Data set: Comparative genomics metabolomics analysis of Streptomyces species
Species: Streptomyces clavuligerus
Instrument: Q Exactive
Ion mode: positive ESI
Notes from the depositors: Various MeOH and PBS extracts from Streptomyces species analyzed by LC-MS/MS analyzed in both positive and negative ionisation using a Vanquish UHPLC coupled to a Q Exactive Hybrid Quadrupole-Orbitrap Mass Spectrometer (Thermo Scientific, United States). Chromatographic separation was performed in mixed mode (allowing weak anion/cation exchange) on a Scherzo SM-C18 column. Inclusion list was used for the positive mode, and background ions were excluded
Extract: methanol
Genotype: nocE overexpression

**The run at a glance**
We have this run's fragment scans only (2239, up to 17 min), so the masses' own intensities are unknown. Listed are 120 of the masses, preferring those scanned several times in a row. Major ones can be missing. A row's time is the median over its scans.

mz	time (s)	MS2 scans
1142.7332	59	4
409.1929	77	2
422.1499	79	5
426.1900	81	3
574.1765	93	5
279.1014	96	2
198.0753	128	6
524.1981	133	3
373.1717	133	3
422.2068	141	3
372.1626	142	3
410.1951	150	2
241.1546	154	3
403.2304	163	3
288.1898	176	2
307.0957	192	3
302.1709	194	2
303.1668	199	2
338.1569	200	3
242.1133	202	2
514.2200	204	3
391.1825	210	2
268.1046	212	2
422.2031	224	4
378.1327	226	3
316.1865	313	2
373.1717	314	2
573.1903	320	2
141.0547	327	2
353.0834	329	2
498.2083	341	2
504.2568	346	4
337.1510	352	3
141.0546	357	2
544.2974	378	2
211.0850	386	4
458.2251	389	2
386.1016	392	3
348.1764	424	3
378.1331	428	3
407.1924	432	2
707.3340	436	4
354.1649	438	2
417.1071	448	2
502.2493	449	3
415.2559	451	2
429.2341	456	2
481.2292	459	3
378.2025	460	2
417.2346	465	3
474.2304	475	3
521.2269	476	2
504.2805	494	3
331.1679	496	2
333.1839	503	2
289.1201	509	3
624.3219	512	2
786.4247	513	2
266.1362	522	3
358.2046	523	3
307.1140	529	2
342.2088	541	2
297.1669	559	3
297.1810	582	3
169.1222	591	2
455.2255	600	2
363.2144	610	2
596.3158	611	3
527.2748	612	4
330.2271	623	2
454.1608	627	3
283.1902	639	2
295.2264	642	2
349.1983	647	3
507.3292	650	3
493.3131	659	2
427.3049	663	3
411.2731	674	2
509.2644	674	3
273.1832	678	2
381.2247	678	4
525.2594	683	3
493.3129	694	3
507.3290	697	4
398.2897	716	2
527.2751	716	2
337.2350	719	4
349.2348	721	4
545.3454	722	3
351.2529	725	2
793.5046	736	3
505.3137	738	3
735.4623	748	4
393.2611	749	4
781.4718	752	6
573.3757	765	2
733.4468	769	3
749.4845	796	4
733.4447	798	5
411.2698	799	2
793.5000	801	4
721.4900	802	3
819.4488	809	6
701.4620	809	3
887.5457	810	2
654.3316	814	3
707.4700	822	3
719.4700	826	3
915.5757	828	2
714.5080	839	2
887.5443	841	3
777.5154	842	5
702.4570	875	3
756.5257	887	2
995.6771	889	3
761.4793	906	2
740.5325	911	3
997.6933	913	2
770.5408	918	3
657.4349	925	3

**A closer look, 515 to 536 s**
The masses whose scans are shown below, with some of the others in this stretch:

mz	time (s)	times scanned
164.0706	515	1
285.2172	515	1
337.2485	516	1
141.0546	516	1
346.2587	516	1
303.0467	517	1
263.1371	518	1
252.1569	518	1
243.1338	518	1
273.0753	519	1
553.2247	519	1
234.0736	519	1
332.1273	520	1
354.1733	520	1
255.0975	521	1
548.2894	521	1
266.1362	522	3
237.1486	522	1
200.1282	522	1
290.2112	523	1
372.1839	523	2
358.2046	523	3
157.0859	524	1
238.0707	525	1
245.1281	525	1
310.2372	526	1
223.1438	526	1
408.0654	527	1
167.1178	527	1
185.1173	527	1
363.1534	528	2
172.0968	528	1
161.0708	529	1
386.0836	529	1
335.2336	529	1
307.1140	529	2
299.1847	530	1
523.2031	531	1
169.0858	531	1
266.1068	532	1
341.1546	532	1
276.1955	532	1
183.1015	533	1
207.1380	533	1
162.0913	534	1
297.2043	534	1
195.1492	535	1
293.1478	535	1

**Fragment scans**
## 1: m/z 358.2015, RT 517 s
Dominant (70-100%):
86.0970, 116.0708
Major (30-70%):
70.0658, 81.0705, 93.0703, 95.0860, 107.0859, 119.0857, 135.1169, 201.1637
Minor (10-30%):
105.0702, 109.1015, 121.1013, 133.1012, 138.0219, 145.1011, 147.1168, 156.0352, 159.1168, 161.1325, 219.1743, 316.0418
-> Tentative composition C21H28NO4+. A better scan would help confirm this. Estimated probability 0.70.

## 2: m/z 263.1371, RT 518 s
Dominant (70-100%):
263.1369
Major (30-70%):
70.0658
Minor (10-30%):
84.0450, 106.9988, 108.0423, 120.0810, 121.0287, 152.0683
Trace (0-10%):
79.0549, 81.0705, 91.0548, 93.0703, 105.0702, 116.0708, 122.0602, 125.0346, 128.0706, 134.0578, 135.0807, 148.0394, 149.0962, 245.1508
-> Tentative composition C12H20N2NaO3+. A better scan would help confirm this. Estimated probability 0.62.
Structure candidates for C12H20N2O3 [M+Na]+, most likely first: 1-[1-[1-(2-oxopyrrolidin-1-yl)ethoxy]ethyl]pyrrolidin-2-one, CC(OC(C)N1CCCC1=O)N1CCCC1=O 15%; C=C(C)C(=O)NC(C)OC(C)NC(=O)C(=C)C 4%; none of these 81%

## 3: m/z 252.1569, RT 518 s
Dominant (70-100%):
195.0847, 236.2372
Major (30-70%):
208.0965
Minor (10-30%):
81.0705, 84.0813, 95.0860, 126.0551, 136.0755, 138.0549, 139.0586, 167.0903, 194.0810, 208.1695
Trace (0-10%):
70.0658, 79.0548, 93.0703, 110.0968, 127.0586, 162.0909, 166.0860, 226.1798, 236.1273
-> Ion formula C12H23NNaO3+; adduct and structure open. Another ion of the same compound would help confirm this.

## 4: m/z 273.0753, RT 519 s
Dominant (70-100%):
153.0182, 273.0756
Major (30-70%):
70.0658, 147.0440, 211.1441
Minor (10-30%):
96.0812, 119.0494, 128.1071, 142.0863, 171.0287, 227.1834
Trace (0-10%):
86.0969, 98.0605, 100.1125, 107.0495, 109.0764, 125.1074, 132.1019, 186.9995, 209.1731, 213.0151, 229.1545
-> Fragments with one fitting formula: 142.0863 C7H12NO2+, 128.1071 C7H14NO+, 98.0605 C5H8NO+, 96.0812 C6H10N+, 86.0969 C5H12N+. No confident formula. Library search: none.

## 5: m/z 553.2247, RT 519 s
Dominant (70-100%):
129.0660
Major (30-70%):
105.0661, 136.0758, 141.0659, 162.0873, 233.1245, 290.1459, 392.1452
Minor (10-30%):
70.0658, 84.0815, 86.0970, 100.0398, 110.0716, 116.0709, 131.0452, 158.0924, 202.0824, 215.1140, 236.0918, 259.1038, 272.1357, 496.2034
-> Assigned ions: 136.0758 C8H10NO+, 129.0660 C5H9N2O2+. Ion C23H33N6O10+, likely [M+H]+ of C23H32N6O10; structure open. Estimated probability 0.97. Likely class: Peptidomimetics.

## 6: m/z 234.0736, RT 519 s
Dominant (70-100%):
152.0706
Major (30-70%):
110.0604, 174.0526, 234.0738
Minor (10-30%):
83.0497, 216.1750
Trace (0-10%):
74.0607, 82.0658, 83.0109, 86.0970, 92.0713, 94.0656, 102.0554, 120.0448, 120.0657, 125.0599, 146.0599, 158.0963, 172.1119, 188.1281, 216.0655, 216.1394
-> Ion C10H13NNaO4+, likely [M+Na]+ of C10H13NO4; structure open. Estimated probability 0.98.

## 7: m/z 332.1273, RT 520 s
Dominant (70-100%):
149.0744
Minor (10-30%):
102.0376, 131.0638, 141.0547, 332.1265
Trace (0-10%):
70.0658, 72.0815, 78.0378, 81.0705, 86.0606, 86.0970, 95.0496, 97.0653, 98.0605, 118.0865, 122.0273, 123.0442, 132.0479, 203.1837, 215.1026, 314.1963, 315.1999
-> Tentative composition C21H18NO3+. A better scan would help confirm this. Some main peaks are unassigned, so the spectrum may be mixed.

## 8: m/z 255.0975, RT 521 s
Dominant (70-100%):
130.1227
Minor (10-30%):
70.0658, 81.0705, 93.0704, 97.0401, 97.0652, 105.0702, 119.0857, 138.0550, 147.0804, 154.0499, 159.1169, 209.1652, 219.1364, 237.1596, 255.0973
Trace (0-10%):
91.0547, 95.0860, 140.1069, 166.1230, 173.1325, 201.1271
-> Ion formula C11H15N2O5+; adduct and structure open. A better scan would help confirm this.

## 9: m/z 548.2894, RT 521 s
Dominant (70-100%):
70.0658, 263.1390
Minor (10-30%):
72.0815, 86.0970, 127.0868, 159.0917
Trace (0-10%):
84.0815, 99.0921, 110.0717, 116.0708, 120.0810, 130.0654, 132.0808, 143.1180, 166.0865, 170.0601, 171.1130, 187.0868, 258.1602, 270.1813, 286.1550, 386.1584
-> Fragments with one fitting formula: 159.0917 C10H11N2+, 127.0868 C6H11N2O+, 120.0810 C8H10N+, 99.0921 C5H11N2+, 86.0970 C5H12N+. No confident formula. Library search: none.

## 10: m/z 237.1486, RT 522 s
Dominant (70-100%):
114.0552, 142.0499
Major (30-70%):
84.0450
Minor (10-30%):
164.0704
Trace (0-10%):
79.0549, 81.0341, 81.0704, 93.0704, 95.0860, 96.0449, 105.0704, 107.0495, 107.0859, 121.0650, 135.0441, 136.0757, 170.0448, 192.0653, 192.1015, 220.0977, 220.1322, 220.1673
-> Tentative composition C14H21O3+. This spectrum alone may not be enough to confirm it. Some main peaks are unassigned, so the spectrum may be mixed.

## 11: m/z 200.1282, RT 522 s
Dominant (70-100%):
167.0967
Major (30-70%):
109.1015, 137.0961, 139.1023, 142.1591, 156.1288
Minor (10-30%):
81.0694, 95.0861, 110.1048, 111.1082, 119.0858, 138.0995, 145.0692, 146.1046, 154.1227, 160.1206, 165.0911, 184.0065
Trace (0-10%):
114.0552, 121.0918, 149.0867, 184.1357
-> Losses from the precursor: H2O + NH3 to 165.0911, CH2O2 to 154.1227. Ion formula C10H18NO3+; adduct and structure open. Some main peaks are unassigned, so the spectrum may be mixed.

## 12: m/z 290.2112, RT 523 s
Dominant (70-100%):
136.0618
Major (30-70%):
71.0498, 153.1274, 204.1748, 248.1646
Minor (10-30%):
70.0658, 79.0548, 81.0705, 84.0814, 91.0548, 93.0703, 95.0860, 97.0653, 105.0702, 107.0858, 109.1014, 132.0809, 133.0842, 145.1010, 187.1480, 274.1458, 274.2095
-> Losses from the precursor: C3H6 to 248.1646. Tentative composition C18H28NO2+. Another ion of the same compound would help confirm this. Estimated probability 0.76.

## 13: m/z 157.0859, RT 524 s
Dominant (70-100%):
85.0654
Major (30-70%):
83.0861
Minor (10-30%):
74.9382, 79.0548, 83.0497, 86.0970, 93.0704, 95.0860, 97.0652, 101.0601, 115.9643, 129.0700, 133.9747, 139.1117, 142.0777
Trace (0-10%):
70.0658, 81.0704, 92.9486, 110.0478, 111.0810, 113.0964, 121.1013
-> Level 4: C8H13O3+.

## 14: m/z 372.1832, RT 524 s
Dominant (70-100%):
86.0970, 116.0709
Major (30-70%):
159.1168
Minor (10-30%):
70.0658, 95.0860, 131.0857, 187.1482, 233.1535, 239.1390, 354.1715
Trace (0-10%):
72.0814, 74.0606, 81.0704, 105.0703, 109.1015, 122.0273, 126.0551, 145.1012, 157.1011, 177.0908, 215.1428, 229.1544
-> Assigned product ions: 116.0709 C5H10NO2+, 86.0970 C5H12N+. Tentative composition C21H26NO5+. Estimated probability 0.78.

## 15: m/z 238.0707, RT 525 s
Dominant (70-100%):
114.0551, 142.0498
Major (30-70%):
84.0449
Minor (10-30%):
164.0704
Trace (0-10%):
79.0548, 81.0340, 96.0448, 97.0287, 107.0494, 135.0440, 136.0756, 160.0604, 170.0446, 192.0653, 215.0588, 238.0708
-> Losses from the precursor: C2H2O3 to 164.0704. Assigned product ions: 142.0498 C6H8NO3+, 114.0551 C5H8NO2+, 84.0449 C4H6NO+. [M+H]+ of C11H11NO5; best candidate, uncertain: O=C(CN1C(=O)CCC1C(=O)O)c1ccco1. Estimated probability 0.69. Likely class: Carboxylic acids and derivatives.
Structure candidates for C11H11NO5 [M+H]+, most likely first: O=C(CN1C(=O)CCC1C(=O)O)c1ccco1 69%; none of these 31%

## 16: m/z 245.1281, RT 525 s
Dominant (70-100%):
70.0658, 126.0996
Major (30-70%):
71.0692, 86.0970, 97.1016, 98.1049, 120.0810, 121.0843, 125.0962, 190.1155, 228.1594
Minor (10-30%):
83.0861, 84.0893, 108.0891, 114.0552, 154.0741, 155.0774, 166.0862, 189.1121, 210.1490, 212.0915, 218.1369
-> Tentative composition C14H17N2O2+. Some main peaks are unassigned, so the spectrum may be mixed.

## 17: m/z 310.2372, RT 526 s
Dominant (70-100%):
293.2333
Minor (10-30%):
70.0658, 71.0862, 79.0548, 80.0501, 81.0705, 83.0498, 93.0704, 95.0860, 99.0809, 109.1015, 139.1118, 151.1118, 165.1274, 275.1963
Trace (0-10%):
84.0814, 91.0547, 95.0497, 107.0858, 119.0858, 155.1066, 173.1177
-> Tentative composition C18H32NO3+. Estimated probability 0.63.

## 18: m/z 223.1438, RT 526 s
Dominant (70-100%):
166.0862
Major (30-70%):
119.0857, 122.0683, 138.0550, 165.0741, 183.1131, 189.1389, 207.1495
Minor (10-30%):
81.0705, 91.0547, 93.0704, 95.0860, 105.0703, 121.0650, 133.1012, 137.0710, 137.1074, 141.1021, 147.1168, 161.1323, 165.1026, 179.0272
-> Fragments with one fitting formula: 138.0550 C7H8NO2+, 121.0650 C8H9O+, 119.0857 C9H11+, 105.0703 C8H9+, 81.0705 C6H9+. No confident formula. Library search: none.

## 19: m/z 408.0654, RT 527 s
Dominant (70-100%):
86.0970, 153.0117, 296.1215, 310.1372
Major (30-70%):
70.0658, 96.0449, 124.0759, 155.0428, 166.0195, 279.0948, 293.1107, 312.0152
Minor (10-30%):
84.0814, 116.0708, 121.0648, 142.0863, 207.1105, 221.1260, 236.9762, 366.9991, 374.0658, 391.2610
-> Fragments with one fitting formula: 142.0863 C7H12NO2+, 124.0759 C7H10NO+, 121.0648 C8H9O+, 96.0449 C5H6NO+, 86.0970 C5H12N+. No confident formula. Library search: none.

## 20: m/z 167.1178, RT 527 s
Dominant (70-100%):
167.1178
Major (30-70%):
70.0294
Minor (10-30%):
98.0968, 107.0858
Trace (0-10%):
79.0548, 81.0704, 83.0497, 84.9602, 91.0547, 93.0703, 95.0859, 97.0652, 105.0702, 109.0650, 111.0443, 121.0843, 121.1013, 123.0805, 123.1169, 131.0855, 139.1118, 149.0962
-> Fragment formulas: 107.0858 C8H11+, 98.0968 C6H12N+, 93.0703 C7H9+, 81.0704 C6H9+, 79.0548 C6H7+, 70.0294 C3H4NO+. Ion C9H15N2O+, likely [M+H]+ of C9H14N2O; structure open. Estimated probability 0.96.
Structure candidates for C9H14N2O [M+H]+, most likely first: 2-pentyl-1H-pyrimidin-6-one, CCCCCc1nccc(=O)[nH]1 15%; 2-(3-methylbutyl)-1H-pyrimidin-6-one, CC(C)CCc1nccc(=O)[nH]1 5%; none of these 80%

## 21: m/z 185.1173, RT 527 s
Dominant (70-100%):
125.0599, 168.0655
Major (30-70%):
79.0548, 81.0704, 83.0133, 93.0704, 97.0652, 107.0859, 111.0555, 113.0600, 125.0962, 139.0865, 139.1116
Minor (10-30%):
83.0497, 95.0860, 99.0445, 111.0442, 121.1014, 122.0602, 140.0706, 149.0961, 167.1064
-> Losses from the precursor: H2O to 167.1064, CH2O2 to 139.1116, C2H4O2 to 125.0962, CH2O2 + H2O to 121.1014. Ion C10H17O3+, likely [M+H]+ of C10H16O3; structure open. Estimated probability 0.84.

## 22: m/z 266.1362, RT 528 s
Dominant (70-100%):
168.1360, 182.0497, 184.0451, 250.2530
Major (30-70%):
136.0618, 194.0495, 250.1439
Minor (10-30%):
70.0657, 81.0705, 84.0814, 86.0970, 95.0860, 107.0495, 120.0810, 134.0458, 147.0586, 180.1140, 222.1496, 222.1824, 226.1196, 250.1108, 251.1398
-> Tentative composition C12H21NNaO4+. A better scan would help confirm this. Some main peaks are unassigned, so the spectrum may be mixed.

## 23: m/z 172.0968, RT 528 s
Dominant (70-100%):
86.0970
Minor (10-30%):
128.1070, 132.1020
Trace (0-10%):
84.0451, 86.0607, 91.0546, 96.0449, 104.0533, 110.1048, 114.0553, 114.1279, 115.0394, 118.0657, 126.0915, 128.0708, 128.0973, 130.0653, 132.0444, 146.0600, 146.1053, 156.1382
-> Fragments: 128.1070 C7H14NO+, 114.0553 C5H8NO2+, 86.0970 C5H12N+. Ion formula C8H14NO3+; adduct and structure open. Estimated probability 0.99.

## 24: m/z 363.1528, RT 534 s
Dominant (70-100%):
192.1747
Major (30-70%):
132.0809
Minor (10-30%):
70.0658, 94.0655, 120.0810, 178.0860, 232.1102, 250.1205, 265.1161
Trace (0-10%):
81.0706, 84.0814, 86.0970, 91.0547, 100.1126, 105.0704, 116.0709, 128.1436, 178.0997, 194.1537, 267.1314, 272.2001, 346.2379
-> Fragments with one fitting formula: 132.0809 C9H10N+, 128.1436 C8H18N+, 120.0810 C8H10N+, 116.0709 C5H10NO2+, 94.0655 C6H8N+. No confident formula. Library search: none.

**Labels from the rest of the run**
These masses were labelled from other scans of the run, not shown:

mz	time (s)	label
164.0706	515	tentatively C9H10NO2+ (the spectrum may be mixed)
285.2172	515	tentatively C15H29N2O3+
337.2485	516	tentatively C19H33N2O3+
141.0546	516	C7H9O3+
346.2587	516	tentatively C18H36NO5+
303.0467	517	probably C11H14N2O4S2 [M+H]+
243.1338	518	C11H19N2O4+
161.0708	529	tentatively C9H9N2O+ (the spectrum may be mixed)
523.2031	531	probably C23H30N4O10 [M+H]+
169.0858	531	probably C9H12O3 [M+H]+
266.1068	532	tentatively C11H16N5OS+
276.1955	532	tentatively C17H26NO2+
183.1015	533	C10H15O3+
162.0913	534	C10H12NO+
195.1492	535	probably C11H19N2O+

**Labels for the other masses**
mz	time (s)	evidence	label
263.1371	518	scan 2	tentatively C12H20N2NaO3+
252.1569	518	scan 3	probably C12H23NNaO3+
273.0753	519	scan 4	unlabelled
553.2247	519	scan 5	probably C23H32N6O10 [M+H]+
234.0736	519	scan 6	probably C10H13NO4 [M+Na]+
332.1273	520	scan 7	tentatively C21H18NO3+ (the spectrum may be mixed)
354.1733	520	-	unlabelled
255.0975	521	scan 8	probably C11H15N2O5+
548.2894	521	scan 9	unlabelled
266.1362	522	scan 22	tentatively C12H21NNaO4+ (the spectrum may be mixed)
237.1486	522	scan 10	tentatively C14H21O3+ (the spectrum may be mixed)
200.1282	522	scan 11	probably C10H18NO3+ (the spectrum may be mixed)
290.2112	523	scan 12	tentatively C18H28NO2+
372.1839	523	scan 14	tentatively C21H26NO5+
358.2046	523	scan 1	tentatively C21H28NO4+
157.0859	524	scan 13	C8H13O3+
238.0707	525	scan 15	tentatively O=C(CN1C(=O)CCC1C(=O)O)c1ccco1, C11H11NO5 [M+H]+
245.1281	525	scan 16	tentatively C14H17N2O2+ (the spectrum may be mixed)
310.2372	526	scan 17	tentatively C18H32NO3+
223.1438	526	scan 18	unlabelled
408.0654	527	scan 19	unlabelled
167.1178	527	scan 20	probably C9H14N2O [M+H]+
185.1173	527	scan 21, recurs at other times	probably C10H16O3 [M+H]+ (perhaps background, or a peak's tail)
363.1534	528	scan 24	unlabelled
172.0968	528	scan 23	C8H14NO3+
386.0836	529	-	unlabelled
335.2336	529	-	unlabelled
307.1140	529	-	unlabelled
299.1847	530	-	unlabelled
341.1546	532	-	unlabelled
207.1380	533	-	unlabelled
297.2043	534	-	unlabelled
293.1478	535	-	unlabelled